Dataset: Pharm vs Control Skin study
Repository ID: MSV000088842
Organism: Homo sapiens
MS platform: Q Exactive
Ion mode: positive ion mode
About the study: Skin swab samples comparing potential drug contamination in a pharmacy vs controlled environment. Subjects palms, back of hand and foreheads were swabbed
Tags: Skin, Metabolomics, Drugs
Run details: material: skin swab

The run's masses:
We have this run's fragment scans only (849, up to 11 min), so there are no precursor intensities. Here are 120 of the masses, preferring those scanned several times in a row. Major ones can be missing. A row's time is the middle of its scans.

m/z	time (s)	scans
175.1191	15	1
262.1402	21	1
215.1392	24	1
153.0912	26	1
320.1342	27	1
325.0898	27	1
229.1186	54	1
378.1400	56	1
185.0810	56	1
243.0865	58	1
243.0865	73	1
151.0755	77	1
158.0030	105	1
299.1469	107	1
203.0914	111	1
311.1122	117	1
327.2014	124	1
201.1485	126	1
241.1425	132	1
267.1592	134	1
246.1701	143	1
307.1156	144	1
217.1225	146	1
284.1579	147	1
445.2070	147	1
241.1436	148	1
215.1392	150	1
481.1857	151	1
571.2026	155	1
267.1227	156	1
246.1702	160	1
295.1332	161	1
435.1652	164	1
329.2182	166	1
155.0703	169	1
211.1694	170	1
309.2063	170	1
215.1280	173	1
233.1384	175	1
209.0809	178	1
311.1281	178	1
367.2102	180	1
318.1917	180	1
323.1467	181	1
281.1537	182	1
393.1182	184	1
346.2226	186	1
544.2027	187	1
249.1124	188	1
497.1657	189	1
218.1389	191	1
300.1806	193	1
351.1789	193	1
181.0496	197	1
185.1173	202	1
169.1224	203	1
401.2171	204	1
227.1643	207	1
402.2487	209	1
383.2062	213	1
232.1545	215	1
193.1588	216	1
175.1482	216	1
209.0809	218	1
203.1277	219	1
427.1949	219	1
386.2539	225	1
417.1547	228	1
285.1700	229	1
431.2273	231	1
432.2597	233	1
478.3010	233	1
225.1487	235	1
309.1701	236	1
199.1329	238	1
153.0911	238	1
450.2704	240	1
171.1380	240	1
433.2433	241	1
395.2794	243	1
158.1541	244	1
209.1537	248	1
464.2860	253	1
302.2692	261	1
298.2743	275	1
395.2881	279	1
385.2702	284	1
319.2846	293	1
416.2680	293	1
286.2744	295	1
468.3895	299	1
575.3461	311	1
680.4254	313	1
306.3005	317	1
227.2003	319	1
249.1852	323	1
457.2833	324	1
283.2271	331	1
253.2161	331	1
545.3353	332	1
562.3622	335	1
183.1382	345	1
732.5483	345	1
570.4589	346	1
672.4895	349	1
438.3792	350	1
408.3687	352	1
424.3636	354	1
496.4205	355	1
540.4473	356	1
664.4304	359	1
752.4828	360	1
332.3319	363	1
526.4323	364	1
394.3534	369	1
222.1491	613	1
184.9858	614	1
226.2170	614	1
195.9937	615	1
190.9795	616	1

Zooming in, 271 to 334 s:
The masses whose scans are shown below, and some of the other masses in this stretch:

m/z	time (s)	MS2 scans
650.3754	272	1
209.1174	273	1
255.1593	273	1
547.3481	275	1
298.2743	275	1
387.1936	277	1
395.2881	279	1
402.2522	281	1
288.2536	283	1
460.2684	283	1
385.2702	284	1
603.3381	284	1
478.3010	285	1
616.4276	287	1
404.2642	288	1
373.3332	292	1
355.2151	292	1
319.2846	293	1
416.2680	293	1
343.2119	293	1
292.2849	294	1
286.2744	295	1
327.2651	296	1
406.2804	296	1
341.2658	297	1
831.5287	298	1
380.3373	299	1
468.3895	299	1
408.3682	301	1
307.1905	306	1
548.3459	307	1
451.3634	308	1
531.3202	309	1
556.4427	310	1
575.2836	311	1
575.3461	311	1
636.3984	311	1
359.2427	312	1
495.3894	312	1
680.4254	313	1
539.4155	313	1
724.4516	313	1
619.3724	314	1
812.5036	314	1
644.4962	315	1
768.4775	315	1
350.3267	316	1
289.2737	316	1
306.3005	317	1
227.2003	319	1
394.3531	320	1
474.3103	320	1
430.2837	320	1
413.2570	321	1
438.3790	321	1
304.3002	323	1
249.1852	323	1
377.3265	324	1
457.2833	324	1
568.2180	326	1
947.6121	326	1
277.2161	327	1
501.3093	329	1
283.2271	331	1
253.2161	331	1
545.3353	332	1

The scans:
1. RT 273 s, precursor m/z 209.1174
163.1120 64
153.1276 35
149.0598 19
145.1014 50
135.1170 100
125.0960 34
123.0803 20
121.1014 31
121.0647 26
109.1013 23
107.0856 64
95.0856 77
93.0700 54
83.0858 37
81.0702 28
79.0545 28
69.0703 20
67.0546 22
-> Ion formula C12H17O3+; adduct and structure open.
Assigned peaks: 163.1120: C11H15O+ loss of CH2O2; 153.1276: C10H17O+ loss of C2O2; 149.0598: C9H9O2+ loss of C3H8O; 145.1014: C11H13+ loss of CH2O2 + H2O; 135.1170: C10H15+ loss of C2H2O3; 125.0960: C8H13O+ loss of C4H4O2; 123.0803: C8H11O+ loss of C4H6O2; 121.1014: C9H13+ loss of C3H4O3; 121.0647: C8H9O+ loss of C4H8O2; 109.1013: C8H13+ loss of C4H4O3; 107.0856: C8H11+ loss of C4H6O3; 95.0856: C7H11+ loss of C5H6O3; 93.0700: C7H9+ loss of C5H8O3; 83.0858: C6H11+ loss of C6H6O3; 81.0702: C6H9+ loss of C6H8O3; 79.0545: C6H7+ loss of C6H10O3; 69.0703: C5H9+ loss of C7H8O3; 67.0546: C5H7+ loss of C7H10O3

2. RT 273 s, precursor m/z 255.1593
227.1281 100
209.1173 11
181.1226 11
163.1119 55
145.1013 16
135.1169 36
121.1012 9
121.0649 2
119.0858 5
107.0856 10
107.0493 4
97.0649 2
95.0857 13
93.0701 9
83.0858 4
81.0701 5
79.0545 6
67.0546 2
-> Ion C14H23O4+, likely [M+H]+ of C14H22O4; structure open.
Assigned peaks: 227.1281: C12H19O4+ loss of C2H4; 209.1173: C12H17O3+ loss of C2H6O; 181.1226: C11H17O2+ loss of C3H6O2; 163.1119: C11H15O+ loss of C3H8O3; 145.1013: C11H13+; 135.1169: C10H15+ loss of C4H8O4; 121.1012: C9H13+ loss of C5H10O4; 119.0858: C9H11+ loss of C5H12O4; 107.0856: C8H11+ loss of C6H12O4; 95.0857: C7H11+ loss of C7H12O4; 93.0701: C7H9+ loss of C7H14O4; 83.0858: C6H11+ loss of C8H12O4; 81.0701: C6H9+ loss of C8H14O4; 79.0545: C6H7+ loss of C8H16O4

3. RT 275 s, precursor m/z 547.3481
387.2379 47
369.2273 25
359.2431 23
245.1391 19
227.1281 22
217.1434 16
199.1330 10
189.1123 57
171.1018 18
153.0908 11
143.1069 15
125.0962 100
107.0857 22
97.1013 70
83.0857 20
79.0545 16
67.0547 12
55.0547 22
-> Ion C28H51O10+, likely [M+H]+ of C28H50O10; structure open.
Assigned peaks: 387.2379: C20H35O7+ loss of C8H16O3; 369.2273: C20H33O6+ loss of C8H18O4; 359.2431: C19H35O6+ loss of C9H16O4; 245.1391: C12H21O5+; 227.1281: C12H19O4+; 217.1434: C11H21O4+; 199.1330: C11H19O3+; 189.1123: C9H17O4+; 171.1018: C9H15O3+; 153.0908: C9H13O2+; 143.1069: C8H15O2+; 125.0962: C8H13O+; 107.0857: C8H11+; 97.1013: C7H13+; 83.0857: C6H11+; 79.0545: C6H7+; 67.0547: C5H7+; 55.0547: C4H7+

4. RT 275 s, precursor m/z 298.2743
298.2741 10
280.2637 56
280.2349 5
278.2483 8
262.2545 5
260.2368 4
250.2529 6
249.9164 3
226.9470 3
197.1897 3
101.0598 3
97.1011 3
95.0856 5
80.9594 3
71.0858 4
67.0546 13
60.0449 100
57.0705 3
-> Ion formula C18H36NO2+; adduct and structure open.
Assigned peaks: 298.2741: precursor; 280.2637: C18H34NO+ loss of H2O; 250.2529: C17H32N+ loss of CH4O2; 95.0856: C7H11+; 67.0546: C5H7+; 60.0449: C2H6NO+

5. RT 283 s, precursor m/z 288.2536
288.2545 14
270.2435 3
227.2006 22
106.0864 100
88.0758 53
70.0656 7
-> Level 2: Lauryl diethanolamide | C16H33NO3 | [M+H]+ | C(CO)N(CCO)C(=O)CCCCCCCCCCC Chain, branch and double-bond positions are not determined. (Lipids and lipid-like molecules > Fatty Acyls).
Assigned peaks: 288.2545: precursor; 270.2435: C16H32NO2+ loss of H2O; 227.2006: C14H27O2+ loss of C2H7NO; 106.0864: C4H12NO2+ loss of C12H22O; 88.0758: C4H10NO+; 70.0656: C4H8N+

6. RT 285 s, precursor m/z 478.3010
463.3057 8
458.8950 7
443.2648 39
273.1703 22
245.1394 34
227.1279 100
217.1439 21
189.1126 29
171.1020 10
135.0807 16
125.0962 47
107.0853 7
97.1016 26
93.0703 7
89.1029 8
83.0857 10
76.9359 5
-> Ion C23H44NO9+, likely [M+NH4]+ of C23H40O9; structure open. Class: Glycerolipids.
Ranked candidates for C23H40O9 [M+NH4]+: CCOC(=O)CCCCCCCC(=O)OCC(O)COC(=O)CCCCCCCC(=O)O (in silico) 8%; CCOC(=O)CCCCCCCC(=O)OCC(CO)OC(=O)CCCCCCCC(=O)O (in silico) 6%; CCOC(=O)CCCCCCCC(=O)OC(CO)COC(=O)CCCCCCCC(=O)O (in silico) 3%; not listed 83%
Assigned peaks: 443.2648: C23H39O8+ loss of H2O + NH3; 273.1703: C14H25O5+; 245.1394: C12H21O5+; 227.1279: C12H19O4+; 217.1439: C11H21O4+; 189.1126: C9H17O4+; 171.1020: C9H15O3+; 135.0807: C9H11O+; 125.0962: C8H13O+; 107.0853: C8H11+; 97.1016: C7H13+; 93.0703: C7H9+; 83.0857: C6H11+

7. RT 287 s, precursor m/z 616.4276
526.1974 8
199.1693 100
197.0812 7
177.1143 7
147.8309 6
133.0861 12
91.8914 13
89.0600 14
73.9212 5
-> Ion C29H62NO12+, likely [M+NH4]+ of C29H58O12; structure open.
Assigned peaks: 199.1693: C12H23O2+; 197.0812: C10H13O4+; 133.0861: C6H13O3+; 89.0600: C4H9O2+

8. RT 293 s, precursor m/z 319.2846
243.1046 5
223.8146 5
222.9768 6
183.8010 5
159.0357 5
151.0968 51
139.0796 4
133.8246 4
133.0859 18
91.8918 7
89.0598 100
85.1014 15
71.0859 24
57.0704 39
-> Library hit: Triethylene Glycol Monododecyl Ether; C18H38O4; [M+H]+; CCCCCCCCCCCCOCCOCCOCCO. Chain isomers are possible.
Assigned peaks: 151.0968: C6H15O4+ loss of C12H24; 85.1014: C6H13+; 71.0859: C5H11+; 57.0704: C4H9+

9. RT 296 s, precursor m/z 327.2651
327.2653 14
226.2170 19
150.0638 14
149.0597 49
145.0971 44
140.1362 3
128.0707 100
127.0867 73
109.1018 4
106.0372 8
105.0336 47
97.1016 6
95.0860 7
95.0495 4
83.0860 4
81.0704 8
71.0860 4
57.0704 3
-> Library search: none. No formula scored well. Small ions: 145.0971 C6H13N2O2+, 128.0707 C6H10NO2+, 127.0867 C6H11N2O+, 97.1016 C7H13+, 95.0860 C7H11+, 81.0704 C6H9+.

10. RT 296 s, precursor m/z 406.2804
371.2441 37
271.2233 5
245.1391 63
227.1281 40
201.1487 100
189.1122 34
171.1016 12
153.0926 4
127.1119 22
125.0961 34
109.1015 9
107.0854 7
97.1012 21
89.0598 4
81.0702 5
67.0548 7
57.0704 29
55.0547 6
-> Tentative composition C20H40NO7+.
Assigned peaks: 371.2441: C20H35O6+ loss of H2O + NH3; 245.1391: C12H21O5+ loss of C8H19NO2; 201.1487: C11H21O3+; 189.1122: C9H17O4+; 171.1016: C9H15O3+; 127.1119: C8H15O+; 125.0961: C8H13O+; 109.1015: C8H13+; 107.0854: C8H11+; 97.1012: C7H13+; 89.0598: C4H9O2+; 81.0702: C6H9+; 67.0548: C5H7+; 57.0704: C4H9+; 55.0547: C4H7+

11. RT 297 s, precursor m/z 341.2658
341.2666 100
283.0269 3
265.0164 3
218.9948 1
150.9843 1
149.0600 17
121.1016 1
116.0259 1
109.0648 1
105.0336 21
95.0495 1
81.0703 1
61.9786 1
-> Comes out with scan 8, and together they fit one molecule, C18H38O4, as [M+H]+ there and [M+Na]+ here. The ion is then C18H38NaO4+.

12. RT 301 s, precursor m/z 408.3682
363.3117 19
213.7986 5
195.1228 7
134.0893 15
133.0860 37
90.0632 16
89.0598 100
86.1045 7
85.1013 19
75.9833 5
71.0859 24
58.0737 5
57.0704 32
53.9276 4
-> Ion C22H50NO5+, likely [M+NH4]+ of C22H46O5; structure open. Class: Organooxygen compounds.
Ranked candidates for C22H46O5 [M+NH4]+: 2-[2-[2-(2-tetradecoxyethoxy)ethoxy]ethoxy]ethanol, CCCCCCCCCCCCCCOCCOCCOCCOCCO 56%; not listed 44%
Assigned peaks: 363.3117: C20H43O5+ loss of C2H7N; 195.1228: C8H19O5+; 85.1013: C6H13+; 71.0859: C5H11+; 57.0704: C4H9+

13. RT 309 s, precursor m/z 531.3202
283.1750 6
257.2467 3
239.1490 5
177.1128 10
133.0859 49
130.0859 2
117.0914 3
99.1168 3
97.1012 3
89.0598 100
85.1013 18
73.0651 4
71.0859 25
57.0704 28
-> [M+H]+ of C24H50O10S; probably CCCCCCCCCCCCOCCOCCOCCOCCOCCOCCOS(=O)(=O)O or a near isomer. Class: Organic sulfuric acids and derivatives.
Assigned peaks: 283.1750: C12H27O7+; 239.1490: C10H23O6+; 177.1128: C8H17O4+; 133.0859: C6H13O3+; 89.0598: C4H9O2+; 85.1013: C6H13+; 73.0651: C4H9O+; 71.0859: C5H11+; 57.0704: C4H9+

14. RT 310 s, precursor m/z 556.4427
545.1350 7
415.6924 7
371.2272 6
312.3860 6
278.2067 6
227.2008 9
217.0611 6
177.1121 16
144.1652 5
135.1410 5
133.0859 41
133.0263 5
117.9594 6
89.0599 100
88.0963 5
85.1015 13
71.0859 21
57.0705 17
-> [M+NH4]+ of C28H58O9; probably Octaethylene glycol monododecyl ether, CCCCCCCCCCCCOCCOCCOCCOCCOCCOCCOCCOCCO or a near isomer. Class: Organooxygen compounds.
Assigned peaks: 371.2272: C16H35O9+ loss of C12H27N; 227.2008: C14H27O2+; 177.1121: C8H17O4+; 133.0859: C6H13O3+; 89.0599: C4H9O2+; 85.1015: C6H13+; 71.0859: C5H11+; 57.0705: C4H9+

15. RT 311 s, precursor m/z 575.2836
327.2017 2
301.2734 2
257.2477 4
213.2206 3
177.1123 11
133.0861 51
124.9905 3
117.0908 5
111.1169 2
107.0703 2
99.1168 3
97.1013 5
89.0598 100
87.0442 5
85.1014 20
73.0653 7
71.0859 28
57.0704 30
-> Appears at about the same time as scan 13, and together they fit one molecule, C24H50O10S, as [M+H]+ there and [M+2Na-H]+ here. From this scan alone: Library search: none. Tentative formulas, best first: C29H44NaO10+ 0.21. Small ions: 133.0861 C6H13O3+, 89.0598 C4H9O2+, 87.0442 C4H7O2+, 85.1014 C6H13+, 73.0653 C4H9O+, 71.0859 C5H11+, 57.0704 C4H9+. Commonly read as 133.0861 (polyethylene glycol unit), 89.0598 (polyethylene glycol unit), though other structures fit.

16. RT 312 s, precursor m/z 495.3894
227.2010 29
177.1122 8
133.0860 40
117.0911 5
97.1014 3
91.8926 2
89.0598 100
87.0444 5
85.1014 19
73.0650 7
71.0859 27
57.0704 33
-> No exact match. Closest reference: Laureth-5, CCCCCCCCCCCCOCCOCCOCCOCCOCCO ([M+H]+ 407.3367), shifted by +88.0524 (+C4H8O2). 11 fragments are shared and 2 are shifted. Ion C26H55O8+, neutral C26H54O8. The link is tentative.
Assigned peaks: 177.1122: C8H17O4+; 133.0860: C6H13O3+; 97.1014: C7H13+; 89.0598: C4H9O2+; 87.0444: C4H7O2+; 85.1014: C6H13+; 73.0650: C4H9O+; 71.0859: C5H11+; 57.0704: C4H9+

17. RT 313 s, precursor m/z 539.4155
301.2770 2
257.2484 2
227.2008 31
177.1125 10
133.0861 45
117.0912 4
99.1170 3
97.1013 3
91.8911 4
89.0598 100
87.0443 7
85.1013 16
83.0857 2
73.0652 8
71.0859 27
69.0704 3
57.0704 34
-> Appears at about the same time as scan 14, and the two masses fit one molecule, C28H58O9, as [M+NH4]+ there and [M+H]+ here. Tentatively Octaethylene glycol monododecyl ether, CCCCCCCCCCCCOCCOCCOCCOCCOCCOCCOCCOCCO or a related isomer (C28H58O9, [M+H]+). Class: Organooxygen compounds.
Ranked candidates for C28H58O9 [M+H]+: Octaethylene glycol monododecyl ether, CCCCCCCCCCCCOCCOCCOCCOCCOCCOCCOCCOCCO 41%; not listed 59%
Assigned peaks: 227.2008: C14H27O2+; 177.1125: C8H17O4+; 133.0861: C6H13O3+; 117.0912: C6H13O2+; 89.0598: C4H9O2+; 87.0443: C4H7O2+; 85.1013: C6H13+; 73.0652: C4H9O+; 71.0859: C5H11+; 57.0704: C4H9+

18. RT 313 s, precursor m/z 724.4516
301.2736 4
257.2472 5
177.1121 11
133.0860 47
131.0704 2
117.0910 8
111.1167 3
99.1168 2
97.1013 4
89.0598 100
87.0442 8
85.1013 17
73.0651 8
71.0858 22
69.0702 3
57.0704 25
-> Tentatively CCCCCCCCCCCCOCCOCCOCCOCCOCCOCCOCCOCCOCCOCCOS(=O)(=O)O or a related isomer (C32H66O14S, [M+NH4]+). Class: Organic sulfuric acids and derivatives.
Assigned peaks: 257.2472: C16H33O2+; 177.1121: C8H17O4+; 133.0860: C6H13O3+; 117.0910: C6H13O2+; 97.1013: C7H13+; 89.0598: C4H9O2+; 87.0442: C4H7O2+; 85.1013: C6H13+; 73.0651: C4H9O+; 71.0858: C5H11+; 57.0704: C4H9+

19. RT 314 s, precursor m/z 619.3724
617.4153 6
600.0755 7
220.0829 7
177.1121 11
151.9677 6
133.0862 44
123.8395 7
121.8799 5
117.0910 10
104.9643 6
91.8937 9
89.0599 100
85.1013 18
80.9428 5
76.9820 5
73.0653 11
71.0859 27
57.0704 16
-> Tentatively CCCCCCCCCCCCOCCOCCOCCOCCOCCOCCOCCOCCOS(=O)(=O)O or a related isomer (C28H58O12S, [M+H]+).
Assigned peaks: 177.1121: C8H17O4+; 133.0862: C6H13O3+; 117.0910: C6H13O2+; 104.9643: C2HO3S+; 89.0599: C4H9O2+; 85.1013: C6H13+; 73.0653: C4H9O+; 71.0859: C5H11+; 57.0704: C4H9+

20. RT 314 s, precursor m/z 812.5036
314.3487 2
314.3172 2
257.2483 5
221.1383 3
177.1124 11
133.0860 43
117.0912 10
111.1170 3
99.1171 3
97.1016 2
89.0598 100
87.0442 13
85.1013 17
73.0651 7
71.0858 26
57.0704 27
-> Tentatively CCCCCCCCCCCCOCCOCCOCCOCCOCCOCCOCCOCCOCCOCCOCCOCCOS(=O)(=O)O or a related isomer (C36H74O16S, [M+NH4]+).
Assigned peaks: 257.2483: C16H33O2+; 177.1124: C8H17O4+; 133.0860: C6H13O3+; 117.0912: C6H13O2+; 89.0598: C4H9O2+; 87.0442: C4H7O2+; 85.1013: C6H13+; 73.0651: C4H9O+; 71.0858: C5H11+; 57.0704: C4H9+

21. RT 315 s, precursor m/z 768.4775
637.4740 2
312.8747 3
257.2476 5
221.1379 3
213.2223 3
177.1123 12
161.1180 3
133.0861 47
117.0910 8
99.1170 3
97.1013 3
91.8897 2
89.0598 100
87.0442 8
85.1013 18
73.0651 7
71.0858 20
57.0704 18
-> Tentative composition C34H74NO15S+.
Ranked candidates for C34H70O15S [M+NH4]+: CCCCCCCCCCCCOCCOCCOCCOCCOCCOCCOCCOCCOCCOCCOCCOS(=O)(=O)O 49%; not listed 51%
Assigned peaks: 257.2476: C16H33O2+; 177.1123: C8H17O4+; 133.0861: C6H13O3+; 117.0910: C6H13O2+; 89.0598: C4H9O2+; 87.0442: C4H7O2+; 85.1013: C6H13+; 73.0651: C4H9O+; 71.0858: C5H11+; 57.0704: C4H9+

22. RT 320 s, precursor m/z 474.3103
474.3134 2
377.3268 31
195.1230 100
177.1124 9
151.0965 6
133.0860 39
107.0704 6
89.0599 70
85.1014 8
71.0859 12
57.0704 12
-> Tentatively CCCCCCCCCCCCCOCCOCCOCCOCCOS(=O)(=O)O or a related isomer (C21H44O8S, [M+NH4]+). Class: Organic sulfuric acids and derivatives.
Assigned peaks: 474.3134: precursor; 377.3268: C21H45O5+ loss of H3NO3S; 195.1230: C8H19O5+; 177.1124: C8H17O4+; 151.0965: C6H15O4+; 133.0860: C6H13O3+; 107.0704: C4H11O3+; 89.0599: C4H9O2+; 85.1014: C6H13+; 71.0859: C5H11+; 57.0704: C4H9+

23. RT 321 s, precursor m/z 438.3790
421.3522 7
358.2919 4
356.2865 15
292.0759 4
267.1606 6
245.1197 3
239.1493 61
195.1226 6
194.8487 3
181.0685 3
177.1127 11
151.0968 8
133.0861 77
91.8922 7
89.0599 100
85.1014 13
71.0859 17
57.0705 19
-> Ion C23H52NO6+, likely [M+NH4]+ of C23H48O6; structure open. Class: Organooxygen compounds.
Ranked candidates for C23H48O6 [M+NH4]+: 2-[2-[2-[2-(2-tridecoxyethoxy)ethoxy]ethoxy]ethoxy]ethanol, CCCCCCCCCCCCCOCCOCCOCCOCCOCCO 13%; CCCCCCCCCCCC(C)OCCOCCOCCOCCOCCO (in silico) 8%; CCCCCCCC(CCCCC)OCCOCCOCCOCCOCCO 3%; not listed 76%
Assigned peaks: 421.3522: C23H49O6+ loss of NH3; 239.1493: C10H23O6+ loss of C13H29N; 195.1226: C8H19O5+; 151.0968: C6H15O4+; 85.1014: C6H13+; 71.0859: C5H11+; 57.0705: C4H9+

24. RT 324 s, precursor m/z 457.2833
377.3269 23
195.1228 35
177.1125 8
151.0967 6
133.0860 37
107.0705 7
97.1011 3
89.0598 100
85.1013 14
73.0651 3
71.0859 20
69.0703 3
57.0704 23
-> Elutes with scan 22, and together they fit one molecule, C21H44O8S, as [M+NH4]+ there and [M+H]+ here. The ion is then C21H45O8S+.
Ranked candidates for C21H44O8S [M+H]+: CCCCCCCCCCCCCOCCOCCOCCOCCOS(=O)(=O)O 48%; not listed 52%
Assigned peaks: 377.3269: C21H45O5+ loss of SO3; 195.1228: C8H19O5+; 177.1125: C8H17O4+; 151.0967: C6H15O4+; 133.0860: C6H13O3+; 107.0705: C4H11O3+; 89.0598: C4H9O2+; 85.1013: C6H13+; 71.0859: C5H11+; 57.0704: C4H9+

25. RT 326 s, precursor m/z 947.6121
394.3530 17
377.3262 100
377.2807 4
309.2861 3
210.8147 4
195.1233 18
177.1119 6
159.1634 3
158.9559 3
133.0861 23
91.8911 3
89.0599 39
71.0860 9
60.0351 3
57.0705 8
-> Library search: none. No formula scored well. Small ions: 133.0861 C6H13O3+, 89.0599 C4H9O2+, 71.0860 C5H11+. Commonly read as 133.0861 (polyethylene glycol unit), 89.0599 (polyethylene glycol unit), though other structures fit.

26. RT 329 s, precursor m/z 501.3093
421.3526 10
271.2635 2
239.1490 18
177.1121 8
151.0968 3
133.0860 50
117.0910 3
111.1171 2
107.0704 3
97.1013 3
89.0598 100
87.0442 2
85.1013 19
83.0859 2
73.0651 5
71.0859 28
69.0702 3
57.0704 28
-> Tentatively CCCCCCCCCCCCCOCCOCCOCCOCCOCCOS(=O)(=O)O or a related isomer (C23H48O9S, [M+H]+). Class: Organic sulfuric acids and derivatives.
Assigned peaks: 421.3526: C23H49O6+ loss of SO3; 239.1490: C10H23O6+; 177.1121: C8H17O4+; 133.0860: C6H13O3+; 89.0598: C4H9O2+; 85.1013: C6H13+; 73.0651: C4H9O+; 71.0859: C5H11+; 57.0704: C4H9+

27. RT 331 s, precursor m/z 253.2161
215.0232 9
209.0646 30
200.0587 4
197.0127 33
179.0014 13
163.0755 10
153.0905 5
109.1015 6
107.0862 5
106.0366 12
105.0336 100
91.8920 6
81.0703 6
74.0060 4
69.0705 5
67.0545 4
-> Ion formula C16H29O2+; adduct and structure open. A better scan would help confirm this.

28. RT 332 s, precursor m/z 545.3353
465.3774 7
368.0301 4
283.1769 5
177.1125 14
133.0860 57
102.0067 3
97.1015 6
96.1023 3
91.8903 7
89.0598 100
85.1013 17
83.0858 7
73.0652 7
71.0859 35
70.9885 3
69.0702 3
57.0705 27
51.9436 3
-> Tentative composition C25H53O10S+. Another ion of the same compound would help confirm this.
Assigned peaks: 177.1125: C8H17O4+; 133.0860: C6H13O3+; 97.1015: C7H13+; 89.0598: C4H9O2+; 85.1013: C6H13+; 83.0858: C6H11+; 73.0652: C4H9O+; 71.0859: C5H11+; 57.0705: C4H9+

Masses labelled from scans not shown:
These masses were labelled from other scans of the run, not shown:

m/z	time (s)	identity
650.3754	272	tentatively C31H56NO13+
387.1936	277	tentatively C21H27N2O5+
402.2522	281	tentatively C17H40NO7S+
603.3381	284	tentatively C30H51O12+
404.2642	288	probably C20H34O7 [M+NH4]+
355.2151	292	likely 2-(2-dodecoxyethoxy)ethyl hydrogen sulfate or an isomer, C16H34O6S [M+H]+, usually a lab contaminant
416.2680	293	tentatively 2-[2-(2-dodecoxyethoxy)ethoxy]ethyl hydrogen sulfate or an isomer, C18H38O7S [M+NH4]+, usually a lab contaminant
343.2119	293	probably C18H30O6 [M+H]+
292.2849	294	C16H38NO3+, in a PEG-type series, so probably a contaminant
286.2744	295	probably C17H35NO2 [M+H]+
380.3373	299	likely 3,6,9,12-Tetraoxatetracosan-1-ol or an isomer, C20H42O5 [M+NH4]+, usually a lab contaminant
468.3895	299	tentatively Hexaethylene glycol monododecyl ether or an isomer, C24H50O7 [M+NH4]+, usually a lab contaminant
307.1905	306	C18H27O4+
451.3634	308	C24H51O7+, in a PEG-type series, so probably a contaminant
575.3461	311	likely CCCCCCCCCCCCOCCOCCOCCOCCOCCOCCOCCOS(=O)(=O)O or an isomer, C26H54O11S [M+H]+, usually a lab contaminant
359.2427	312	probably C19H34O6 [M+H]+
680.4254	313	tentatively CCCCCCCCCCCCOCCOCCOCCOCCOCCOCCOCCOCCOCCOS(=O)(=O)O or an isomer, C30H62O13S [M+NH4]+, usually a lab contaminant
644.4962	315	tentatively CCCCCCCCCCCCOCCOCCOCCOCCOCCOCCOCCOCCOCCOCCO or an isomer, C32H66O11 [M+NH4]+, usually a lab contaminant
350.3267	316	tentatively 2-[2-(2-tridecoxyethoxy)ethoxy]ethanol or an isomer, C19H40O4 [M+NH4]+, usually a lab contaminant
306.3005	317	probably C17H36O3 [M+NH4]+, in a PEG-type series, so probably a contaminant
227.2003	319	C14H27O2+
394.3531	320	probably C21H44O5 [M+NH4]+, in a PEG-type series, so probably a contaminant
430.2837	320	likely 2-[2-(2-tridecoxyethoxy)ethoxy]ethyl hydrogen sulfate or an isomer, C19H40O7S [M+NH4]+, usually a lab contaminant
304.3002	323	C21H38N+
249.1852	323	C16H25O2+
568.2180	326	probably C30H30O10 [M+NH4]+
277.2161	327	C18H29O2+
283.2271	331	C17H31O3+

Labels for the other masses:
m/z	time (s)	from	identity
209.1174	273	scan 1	C12H17O3+
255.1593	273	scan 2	probably C14H22O4 [M+H]+
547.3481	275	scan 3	probably C28H50O10 [M+H]+
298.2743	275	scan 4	C18H36NO2+
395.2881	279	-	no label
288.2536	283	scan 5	putatively Lauryl diethanolamide or an isomer, C16H33NO3 [M+H]+, usually a lab contaminant
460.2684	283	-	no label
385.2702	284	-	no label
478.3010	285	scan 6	probably C23H40O9 [M+NH4]+
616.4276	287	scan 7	probably C29H58O12 [M+NH4]+
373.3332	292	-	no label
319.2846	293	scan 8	putatively Triethylene Glycol Monododecyl Ether or an isomer, C18H38O4 [M+H]+, usually a lab contaminant
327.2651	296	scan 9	no label
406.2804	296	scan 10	tentatively C20H40NO7+
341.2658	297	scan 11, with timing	probably [M+Na]+ of the molecule that gives 319.2846 (putatively Triethylene Glycol Monododecyl Ether or an isomer), usually a lab contaminant
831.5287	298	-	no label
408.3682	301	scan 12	probably C22H46O5 [M+NH4]+
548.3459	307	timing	probably [M+NH4]+ of the molecule that gives 531.3202 (likely CCCCCCCCCCCCOCCOCCOCCOCCOCCOCCOS(=O)(=O)O or an isomer), usually a lab contaminant
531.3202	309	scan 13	likely CCCCCCCCCCCCOCCOCCOCCOCCOCCOCCOS(=O)(=O)O or an isomer, C24H50O10S [M+H]+, usually a lab contaminant
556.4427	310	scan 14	likely Octaethylene glycol monododecyl ether or an isomer, C28H58O9 [M+NH4]+, usually a lab contaminant
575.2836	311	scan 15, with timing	probably [M+2Na-H]+ of the molecule that gives 531.3202 (likely CCCCCCCCCCCCOCCOCCOCCOCCOCCOCCOS(=O)(=O)O or an isomer), usually a lab contaminant
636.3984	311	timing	probably [M+NH4]+ of the molecule that gives 619.3724 (C28H58O12S), usually a lab contaminant
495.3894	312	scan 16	probably C26H54O8 [M+H]+, in a PEG-type series, so probably a contaminant
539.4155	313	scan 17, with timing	probably [M+H]+ of the molecule that gives 556.4427 (likely Octaethylene glycol monododecyl ether or an isomer), usually a lab contaminant
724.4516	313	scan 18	tentatively CCCCCCCCCCCCOCCOCCOCCOCCOCCOCCOCCOCCOCCOCCOS(=O)(=O)O or an isomer, C32H66O14S [M+NH4]+, usually a lab contaminant
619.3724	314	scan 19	tentatively CCCCCCCCCCCCOCCOCCOCCOCCOCCOCCOCCOCCOS(=O)(=O)O or an isomer, C28H58O12S [M+H]+, usually a lab contaminant
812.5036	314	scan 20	tentatively CCCCCCCCCCCCOCCOCCOCCOCCOCCOCCOCCOCCOCCOCCOCCOCCOS(=O)(=O)O or an isomer, C36H74O16S [M+NH4]+, usually a lab contaminant
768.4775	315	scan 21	tentatively C34H74NO15S+, in a PEG-type series, so probably a contaminant
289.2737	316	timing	probably [M+H]+ of the molecule that gives 306.3005 (C17H36O3), in a PEG-type series, so probably a contaminant
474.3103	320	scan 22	tentatively CCCCCCCCCCCCCOCCOCCOCCOCCOS(=O)(=O)O or an isomer, C21H44O8S [M+NH4]+, usually a lab contaminant
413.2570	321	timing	probably [M+H]+ of the molecule that gives 430.2837 (C19H40O7S), usually a lab contaminant
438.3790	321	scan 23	probably C23H48O6 [M+NH4]+, in a PEG-type series, so probably a contaminant
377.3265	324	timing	probably [M+H]+ of the molecule that gives 394.3531 (C21H44O5), in a PEG-type series, so probably a contaminant
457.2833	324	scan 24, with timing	probably [M+H]+ of the molecule that gives 474.3103 (tentatively CCCCCCCCCCCCCOCCOCCOCCOCCOS(=O)(=O)O or an isomer), usually a lab contaminant
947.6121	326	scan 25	no label
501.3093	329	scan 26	tentatively CCCCCCCCCCCCCOCCOCCOCCOCCOCCOS(=O)(=O)O or an isomer, C23H48O9S [M+H]+, usually a lab contaminant
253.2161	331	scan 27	probably C16H29O2+
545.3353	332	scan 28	tentatively C25H53O10S+, in a PEG-type series, so probably a contaminant

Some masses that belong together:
- At 293 s, 2 masses probably come from one molecule, putatively Triethylene Glycol Monododecyl Ether or an isomer (C18H38O4), usually a lab contaminant: 319.2846 [M+H]+ and 341.2658 [M+Na]+.
- At 309 s, 3 masses probably come from one molecule, likely CCCCCCCCCCCCOCCOCCOCCOCCOCCOCCOS(=O)(=O)O or an isomer (C24H50O10S), usually a lab contaminant: 531.3202 [M+H]+, 548.3459 [M+NH4]+ and 575.2836 [M+2Na-H]+.
- At 310 s, 2 masses probably come from one molecule, likely Octaethylene glycol monododecyl ether or an isomer (C28H58O9), usually a lab contaminant: 556.4427 [M+NH4]+ and 539.4155 [M+H]+.
- At 314 s, 2 masses probably come from one molecule, tentatively CCCCCCCCCCCCOCCOCCOCCOCCOCCOCCOCCOCCOS(=O)(=O)O or an isomer (C28H58O12S), usually a lab contaminant: 619.3724 [M+H]+ and 636.3984 [M+NH4]+.
- At 317 s, 2 masses probably come from one molecule, C17H36O3, in a PEG-type series, so probably a contaminant: 306.3005 [M+NH4]+ and 289.2737 [M+H]+.
- At 320 s, 2 masses probably come from one molecule, C21H44O5, in a PEG-type series, so probably a contaminant: 394.3531 [M+NH4]+ and 377.3265 [M+H]+.
- At 320 s, 2 masses probably come from one molecule, tentatively CCCCCCCCCCCCCOCCOCCOCCOCCOS(=O)(=O)O or an isomer (C21H44O8S), usually a lab contaminant: 474.3103 [M+NH4]+ and 457.2833 [M+H]+.
- At 320 s, 2 masses probably come from one molecule, likely 2-[2-(2-tridecoxyethoxy)ethoxy]ethyl hydrogen sulfate or an isomer (C19H40O7S), usually a lab contaminant: 430.2837 [M+NH4]+ and 413.2570 [M+H]+.